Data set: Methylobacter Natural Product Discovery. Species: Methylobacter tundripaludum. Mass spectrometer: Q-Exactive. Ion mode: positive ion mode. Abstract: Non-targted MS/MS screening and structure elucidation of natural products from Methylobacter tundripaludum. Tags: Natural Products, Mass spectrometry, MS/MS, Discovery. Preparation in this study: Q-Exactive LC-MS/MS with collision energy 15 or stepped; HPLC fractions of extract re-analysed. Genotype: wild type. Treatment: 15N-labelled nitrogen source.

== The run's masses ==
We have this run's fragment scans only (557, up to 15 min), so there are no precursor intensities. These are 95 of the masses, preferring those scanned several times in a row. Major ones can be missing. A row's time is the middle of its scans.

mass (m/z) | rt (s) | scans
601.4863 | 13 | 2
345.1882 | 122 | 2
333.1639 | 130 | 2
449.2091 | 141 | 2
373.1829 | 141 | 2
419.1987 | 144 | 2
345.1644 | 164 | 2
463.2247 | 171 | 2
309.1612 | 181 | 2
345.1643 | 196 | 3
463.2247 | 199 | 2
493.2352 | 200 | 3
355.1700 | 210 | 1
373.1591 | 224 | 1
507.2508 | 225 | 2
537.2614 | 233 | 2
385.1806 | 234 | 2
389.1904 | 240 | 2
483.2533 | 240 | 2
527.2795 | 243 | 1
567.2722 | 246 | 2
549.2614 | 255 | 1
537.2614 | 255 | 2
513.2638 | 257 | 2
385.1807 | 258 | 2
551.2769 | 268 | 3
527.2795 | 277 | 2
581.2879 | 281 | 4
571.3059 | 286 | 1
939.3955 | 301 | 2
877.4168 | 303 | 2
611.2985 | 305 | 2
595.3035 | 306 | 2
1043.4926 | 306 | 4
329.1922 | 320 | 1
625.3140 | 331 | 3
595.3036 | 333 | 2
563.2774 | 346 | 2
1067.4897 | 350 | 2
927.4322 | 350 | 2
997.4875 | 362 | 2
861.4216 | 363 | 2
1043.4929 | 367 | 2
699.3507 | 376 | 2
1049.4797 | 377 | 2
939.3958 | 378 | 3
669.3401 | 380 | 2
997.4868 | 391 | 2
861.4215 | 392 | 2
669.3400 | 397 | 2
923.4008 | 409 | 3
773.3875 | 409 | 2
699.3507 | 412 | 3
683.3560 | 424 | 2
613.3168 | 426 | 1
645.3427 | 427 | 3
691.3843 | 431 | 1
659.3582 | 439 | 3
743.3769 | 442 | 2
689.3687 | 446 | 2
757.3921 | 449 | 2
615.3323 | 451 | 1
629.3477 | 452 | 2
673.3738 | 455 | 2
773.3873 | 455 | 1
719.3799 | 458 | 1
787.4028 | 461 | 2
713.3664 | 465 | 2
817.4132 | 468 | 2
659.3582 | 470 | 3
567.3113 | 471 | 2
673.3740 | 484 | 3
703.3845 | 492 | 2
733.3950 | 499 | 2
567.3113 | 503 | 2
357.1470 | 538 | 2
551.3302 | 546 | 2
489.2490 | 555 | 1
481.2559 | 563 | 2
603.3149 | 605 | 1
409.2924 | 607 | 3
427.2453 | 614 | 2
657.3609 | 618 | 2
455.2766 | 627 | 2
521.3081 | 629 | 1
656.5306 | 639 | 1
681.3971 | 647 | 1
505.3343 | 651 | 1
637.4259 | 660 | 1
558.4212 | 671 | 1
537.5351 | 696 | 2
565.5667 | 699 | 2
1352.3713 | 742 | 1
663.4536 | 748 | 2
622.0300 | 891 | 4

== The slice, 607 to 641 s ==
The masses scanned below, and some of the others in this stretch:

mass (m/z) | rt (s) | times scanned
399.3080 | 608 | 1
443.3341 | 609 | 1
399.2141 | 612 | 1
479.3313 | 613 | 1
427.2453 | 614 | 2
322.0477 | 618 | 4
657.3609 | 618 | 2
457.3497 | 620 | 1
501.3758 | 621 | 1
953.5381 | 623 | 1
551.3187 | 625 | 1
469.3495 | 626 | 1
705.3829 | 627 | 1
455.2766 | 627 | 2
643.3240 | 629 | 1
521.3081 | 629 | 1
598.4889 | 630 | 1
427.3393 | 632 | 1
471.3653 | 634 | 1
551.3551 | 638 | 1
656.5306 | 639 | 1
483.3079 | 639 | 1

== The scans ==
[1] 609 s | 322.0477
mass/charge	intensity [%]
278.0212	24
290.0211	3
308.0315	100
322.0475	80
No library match. Tentative formulas, best first: C14H13NO6P+, score 0.13; C15H13ClNO5+, score 0.09.

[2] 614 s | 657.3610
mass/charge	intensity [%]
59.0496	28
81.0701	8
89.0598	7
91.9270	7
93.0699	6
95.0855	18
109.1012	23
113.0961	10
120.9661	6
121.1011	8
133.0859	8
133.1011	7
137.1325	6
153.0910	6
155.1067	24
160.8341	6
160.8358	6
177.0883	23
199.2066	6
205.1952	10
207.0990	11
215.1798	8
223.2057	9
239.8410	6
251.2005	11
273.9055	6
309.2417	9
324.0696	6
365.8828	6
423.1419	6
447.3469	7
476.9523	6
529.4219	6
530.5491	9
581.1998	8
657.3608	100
Ion formula probably C35H54NaO10+. This scan alone may not settle the call. Confidence 0.70.
Peaks: 59.0496 C3H7O+; 81.0701 C6H9+; 93.0699 C7H9+; 95.0855 C7H11+; 109.1012 C8H13+; 113.0961 C7H13O+; 121.1011 C9H13+; 133.1011 C10H13+; 137.1325 C10H17+; 153.0910 C9H13O2+; 155.1067 C9H15O2+; 199.2066 C13H27O+; 205.1952 C15H25+; 215.1798 C16H23+; 223.2057 C15H27O+; 251.2005 C16H27O2+; 657.3608 C35H54NaO10+ precursor

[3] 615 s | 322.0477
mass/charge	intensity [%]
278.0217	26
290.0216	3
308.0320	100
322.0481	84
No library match. Tentative formulas, best first: C14H13NO6P+, score 0.15; C15H13ClNO5+, score 0.09.

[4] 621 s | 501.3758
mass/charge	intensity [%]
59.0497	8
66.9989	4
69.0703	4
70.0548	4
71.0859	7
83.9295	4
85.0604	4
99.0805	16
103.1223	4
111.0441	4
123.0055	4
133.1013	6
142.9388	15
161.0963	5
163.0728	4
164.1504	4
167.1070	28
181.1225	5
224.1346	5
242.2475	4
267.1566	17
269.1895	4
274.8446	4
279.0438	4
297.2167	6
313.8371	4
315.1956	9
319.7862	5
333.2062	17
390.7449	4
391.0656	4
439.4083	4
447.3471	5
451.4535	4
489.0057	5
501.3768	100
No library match. No confident formula. Low-mass fragments fit 133.1013 C10H13+, 111.0441 C6H7O2+, 103.1223 C5H15N2+, 99.0805 C6H11O+, 71.0859 C5H11+, 69.0703 C5H9+, 59.0497 C3H7O+.

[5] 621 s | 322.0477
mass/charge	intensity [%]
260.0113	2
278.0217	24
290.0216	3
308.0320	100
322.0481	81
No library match. Tentative formulas, best first: C14H13NO6P+, score 0.10.

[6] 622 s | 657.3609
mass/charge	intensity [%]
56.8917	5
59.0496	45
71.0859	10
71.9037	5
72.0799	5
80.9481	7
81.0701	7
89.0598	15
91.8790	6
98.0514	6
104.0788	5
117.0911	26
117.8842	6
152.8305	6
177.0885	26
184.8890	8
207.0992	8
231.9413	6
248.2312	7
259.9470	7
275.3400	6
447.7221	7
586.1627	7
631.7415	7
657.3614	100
Ion formula probably C35H54NaO10+. Confidence 0.51.
Peaks: 59.0496 C3H7O+; 71.0859 C5H11+; 81.0701 C6H9+; 117.0911 C6H13O2+; 657.3614 C35H54NaO10+ precursor

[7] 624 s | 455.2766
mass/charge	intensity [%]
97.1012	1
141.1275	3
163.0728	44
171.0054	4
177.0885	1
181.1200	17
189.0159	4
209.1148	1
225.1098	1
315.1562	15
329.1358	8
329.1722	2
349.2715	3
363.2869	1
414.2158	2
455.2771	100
C26H40NaO5+; most likely C26H40O5 as [M+Na]+. No structure assigned. Confidence 0.73. Likely class: Benzene and substituted derivatives. This scan alone may not settle the call.
Peaks: 141.1275 C9H17O+; 163.0728 C8H12NaO2+; 181.1200 C9H18NaO2+; 189.0159 C8H6NaO4+; 315.1562 C17H24NaO4+; 329.1358 C17H22NaO5+; 455.2771 C26H40NaO5+ precursor

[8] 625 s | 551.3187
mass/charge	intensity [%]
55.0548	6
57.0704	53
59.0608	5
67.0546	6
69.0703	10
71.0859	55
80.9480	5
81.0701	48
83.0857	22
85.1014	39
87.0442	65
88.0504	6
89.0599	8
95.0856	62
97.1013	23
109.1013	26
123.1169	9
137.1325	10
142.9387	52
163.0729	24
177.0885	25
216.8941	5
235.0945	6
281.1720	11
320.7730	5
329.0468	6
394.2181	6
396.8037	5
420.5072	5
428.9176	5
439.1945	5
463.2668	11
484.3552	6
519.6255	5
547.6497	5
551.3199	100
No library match. Tentative formulas, best first: C28H48NaO9+, score 0.26; C26H43N6O7+, score 0.20. Low-mass fragments fit 137.1325 C10H17+, 123.1169 C9H15+, 109.1013 C8H13+, 97.1013 C7H13+, 95.0856 C7H11+, 89.0599 C4H9O2+, 87.0442 C4H7O2+, 85.1014 C6H13+, 83.0857 C6H11+, 81.0701 C6H9+, 71.0859 C5H11+, 69.0703 C5H9+, 67.0546 C5H7+, 59.0608 C2H7N2+, 57.0704 C4H9+, 55.0548 C4H7+.

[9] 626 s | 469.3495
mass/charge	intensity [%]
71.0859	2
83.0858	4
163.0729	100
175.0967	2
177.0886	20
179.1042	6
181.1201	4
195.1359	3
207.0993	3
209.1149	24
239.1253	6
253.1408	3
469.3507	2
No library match. Tentative formulas, best first: C25H50NaO6+, score 0.13.

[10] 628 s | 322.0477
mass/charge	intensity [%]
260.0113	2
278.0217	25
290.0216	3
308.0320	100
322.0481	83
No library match. Tentative formulas, best first: C14H13NO6P+, score 0.14; C15H13ClNO5+, score 0.09.

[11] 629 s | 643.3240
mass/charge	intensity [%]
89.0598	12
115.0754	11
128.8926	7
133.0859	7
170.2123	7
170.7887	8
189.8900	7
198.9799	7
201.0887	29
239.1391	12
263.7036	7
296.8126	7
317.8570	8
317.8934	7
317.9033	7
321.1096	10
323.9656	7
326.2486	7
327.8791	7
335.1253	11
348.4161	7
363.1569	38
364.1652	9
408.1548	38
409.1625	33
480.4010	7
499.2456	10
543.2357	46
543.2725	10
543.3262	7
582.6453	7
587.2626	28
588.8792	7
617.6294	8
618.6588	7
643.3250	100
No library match. Tentative formulas, best first: C32H52O11P+, score 0.31. Precursor loses C4H8 to 587.2626. Low-mass fragments fit 133.0859 C6H13O3+, 115.0754 C6H11O2+, 89.0598 C4H9O2+. Often a marker: 133.0859 (polyethylene glycol unit), 89.0598 (polyethylene glycol unit); isomers are possible.

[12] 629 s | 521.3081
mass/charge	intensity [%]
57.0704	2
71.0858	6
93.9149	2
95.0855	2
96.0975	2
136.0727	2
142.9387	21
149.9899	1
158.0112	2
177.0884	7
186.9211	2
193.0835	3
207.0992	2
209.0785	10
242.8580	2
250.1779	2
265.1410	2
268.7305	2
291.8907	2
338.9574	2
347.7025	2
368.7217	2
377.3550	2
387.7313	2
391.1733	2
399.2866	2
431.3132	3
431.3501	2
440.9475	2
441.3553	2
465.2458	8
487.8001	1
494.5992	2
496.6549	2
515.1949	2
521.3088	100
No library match. No confident formula. Precursor loses C4H8 to 465.2458. Low-mass fragments fit 95.0855 C7H11+, 71.0858 C5H11+, 57.0704 C4H9+.

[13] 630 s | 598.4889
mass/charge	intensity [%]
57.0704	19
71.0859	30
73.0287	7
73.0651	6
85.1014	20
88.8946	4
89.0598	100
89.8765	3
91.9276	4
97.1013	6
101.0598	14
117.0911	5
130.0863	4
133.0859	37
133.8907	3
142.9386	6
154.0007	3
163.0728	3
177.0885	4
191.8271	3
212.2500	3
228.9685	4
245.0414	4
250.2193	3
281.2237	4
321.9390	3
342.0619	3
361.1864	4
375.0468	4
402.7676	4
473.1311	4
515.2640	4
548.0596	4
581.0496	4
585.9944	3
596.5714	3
[M+NH4]+ of C31H64O9; a weak lead is CCCCCCCCCCCCCCCOCCOCCOCCOCCOCCOCCOCCOCCO or something close to it. Confidence 0.60. Likely class: Organooxygen compounds.
Peaks: 57.0704 C4H9+; 71.0859 C5H11+; 73.0287 C3H5O2+; 73.0651 C4H9O+; 85.1014 C6H13+; 97.1013 C7H13+; 101.0598 C5H9O2+; 117.0911 C6H13O2+

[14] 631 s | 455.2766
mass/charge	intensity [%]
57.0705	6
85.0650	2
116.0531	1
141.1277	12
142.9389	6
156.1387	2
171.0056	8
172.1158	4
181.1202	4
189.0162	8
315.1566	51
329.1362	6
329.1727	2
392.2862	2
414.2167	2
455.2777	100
C26H40NaO5+; most likely C26H40O5 as [M+Na]+. No structure assigned. Confidence 0.82. Likely class: Benzene and substituted derivatives.
Peaks: 57.0705 C4H9+; 141.1277 C9H17O+; 181.1202 C9H18NaO2+; 189.0162 C8H6NaO4+; 315.1566 C17H24NaO4+; 329.1362 C17H22NaO5+; 455.2777 C26H40NaO5+ precursor

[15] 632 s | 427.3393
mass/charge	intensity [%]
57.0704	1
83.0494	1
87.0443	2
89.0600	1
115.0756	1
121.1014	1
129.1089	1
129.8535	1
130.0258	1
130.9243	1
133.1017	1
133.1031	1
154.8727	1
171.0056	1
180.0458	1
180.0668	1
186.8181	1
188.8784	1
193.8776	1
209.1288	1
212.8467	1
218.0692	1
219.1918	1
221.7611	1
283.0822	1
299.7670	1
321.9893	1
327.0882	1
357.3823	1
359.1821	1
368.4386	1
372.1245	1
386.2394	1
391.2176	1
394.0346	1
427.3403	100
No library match. No confident formula. Low-mass fragments fit 133.1017 C10H13+, 121.1014 C9H13+, 115.0756 C6H11O2+, 89.0600 C4H9O2+, 87.0443 C4H7O2+, 83.0494 C5H7O+, 57.0704 C4H9+. Often a marker: 89.0600 (polyethylene glycol unit); isomers are possible.

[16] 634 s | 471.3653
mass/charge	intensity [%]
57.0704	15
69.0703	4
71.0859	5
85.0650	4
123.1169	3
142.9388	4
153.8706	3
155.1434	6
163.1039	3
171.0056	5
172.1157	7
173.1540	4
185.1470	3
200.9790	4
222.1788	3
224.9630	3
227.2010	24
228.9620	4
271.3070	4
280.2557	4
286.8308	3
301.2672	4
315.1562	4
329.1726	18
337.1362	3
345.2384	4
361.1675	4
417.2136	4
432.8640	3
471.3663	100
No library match. No confident formula. Low-mass fragments fit 173.1540 C10H21O2+, 155.1434 C10H19O+, 123.1169 C9H15+, 85.0650 C5H9O+, 71.0859 C5H11+, 69.0703 C5H9+, 57.0704 C4H9+.

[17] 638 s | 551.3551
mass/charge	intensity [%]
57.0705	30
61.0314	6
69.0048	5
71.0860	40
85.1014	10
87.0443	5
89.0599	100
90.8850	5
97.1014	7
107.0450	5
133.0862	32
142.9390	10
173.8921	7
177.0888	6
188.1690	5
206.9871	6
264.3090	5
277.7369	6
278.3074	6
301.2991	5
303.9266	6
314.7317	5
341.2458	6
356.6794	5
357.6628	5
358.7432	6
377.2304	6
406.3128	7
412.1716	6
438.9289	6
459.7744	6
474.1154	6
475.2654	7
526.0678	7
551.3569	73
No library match. Tentative formulas, best first: C31H51O8+, score 0.09. Low-mass fragments fit 133.0862 C6H13O3+, 97.1014 C7H13+, 89.0599 C4H9O2+, 87.0443 C4H7O2+, 85.1014 C6H13+, 71.0860 C5H11+, 57.0705 C4H9+. Often a marker: 133.0862 (polyethylene glycol unit), 89.0599 (polyethylene glycol unit); isomers are possible.

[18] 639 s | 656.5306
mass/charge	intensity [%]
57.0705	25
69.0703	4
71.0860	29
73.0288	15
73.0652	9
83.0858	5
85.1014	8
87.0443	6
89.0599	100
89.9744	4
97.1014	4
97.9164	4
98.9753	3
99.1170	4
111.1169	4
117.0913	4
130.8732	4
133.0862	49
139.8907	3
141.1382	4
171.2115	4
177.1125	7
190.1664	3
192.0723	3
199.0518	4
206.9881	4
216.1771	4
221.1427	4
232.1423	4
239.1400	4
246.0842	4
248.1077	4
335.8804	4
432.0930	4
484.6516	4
[M+NH4]+ of C34H70O10; a weak lead is CCCCCCCCCCCCCCCCOCCOCCOCCOCCOCCOCCOCCOCCOCCO or something close to it. Confidence 0.69. Likely class: Organooxygen compounds.
Peaks: 57.0705 C4H9+; 69.0703 C5H9+; 71.0860 C5H11+; 73.0288 C3H5O2+; 73.0652 C4H9O+; 83.0858 C6H11+; 85.1014 C6H13+; 87.0443 C4H7O2+; 97.1014 C7H13+; 99.1170 C7H15+

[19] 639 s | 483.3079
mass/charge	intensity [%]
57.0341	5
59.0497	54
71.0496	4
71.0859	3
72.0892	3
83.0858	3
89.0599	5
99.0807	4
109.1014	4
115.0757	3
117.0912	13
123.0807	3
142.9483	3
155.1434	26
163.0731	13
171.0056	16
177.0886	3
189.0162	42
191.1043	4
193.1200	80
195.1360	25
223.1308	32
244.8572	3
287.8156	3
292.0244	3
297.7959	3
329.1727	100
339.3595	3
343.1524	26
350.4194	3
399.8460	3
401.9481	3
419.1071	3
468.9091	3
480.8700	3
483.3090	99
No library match. Tentative formulas, best first: C28H44NaO5+, score 0.10. Low-mass fragments fit 155.1434 C10H19O+, 117.0912 C6H13O2+, 89.0599 C4H9O2+, 59.0497 C3H7O+, 57.0341 C3H5O+.

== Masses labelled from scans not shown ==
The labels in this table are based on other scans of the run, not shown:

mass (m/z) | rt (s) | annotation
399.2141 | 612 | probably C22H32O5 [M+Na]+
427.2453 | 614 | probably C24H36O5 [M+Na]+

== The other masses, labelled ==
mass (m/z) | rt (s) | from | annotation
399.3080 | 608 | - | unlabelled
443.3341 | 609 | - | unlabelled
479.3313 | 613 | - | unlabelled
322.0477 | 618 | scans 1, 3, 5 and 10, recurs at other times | unlabelled (perhaps background, or a peak's tail)
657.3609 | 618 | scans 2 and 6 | tentatively C35H54NaO10+
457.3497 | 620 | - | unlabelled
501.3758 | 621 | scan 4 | unlabelled
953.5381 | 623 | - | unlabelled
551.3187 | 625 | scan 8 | unlabelled
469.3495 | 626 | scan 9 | unlabelled
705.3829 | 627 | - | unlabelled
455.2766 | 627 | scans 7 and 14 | probably C26H40O5 [M+Na]+
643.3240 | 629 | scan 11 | unlabelled
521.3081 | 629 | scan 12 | unlabelled
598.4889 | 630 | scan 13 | tentatively CCCCCCCCCCCCCCCOCCOCCOCCOCCOCCOCCOCCOCCO or an isomer, C31H64O9 [M+NH4]+, usually a lab contaminant
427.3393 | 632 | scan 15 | unlabelled
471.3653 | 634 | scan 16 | unlabelled
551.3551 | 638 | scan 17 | unlabelled
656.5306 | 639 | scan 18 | tentatively CCCCCCCCCCCCCCCCOCCOCCOCCOCCOCCOCCOCCOCCOCCO or an isomer, C34H70O10 [M+NH4]+, usually a lab contaminant
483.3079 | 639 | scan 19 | unlabelled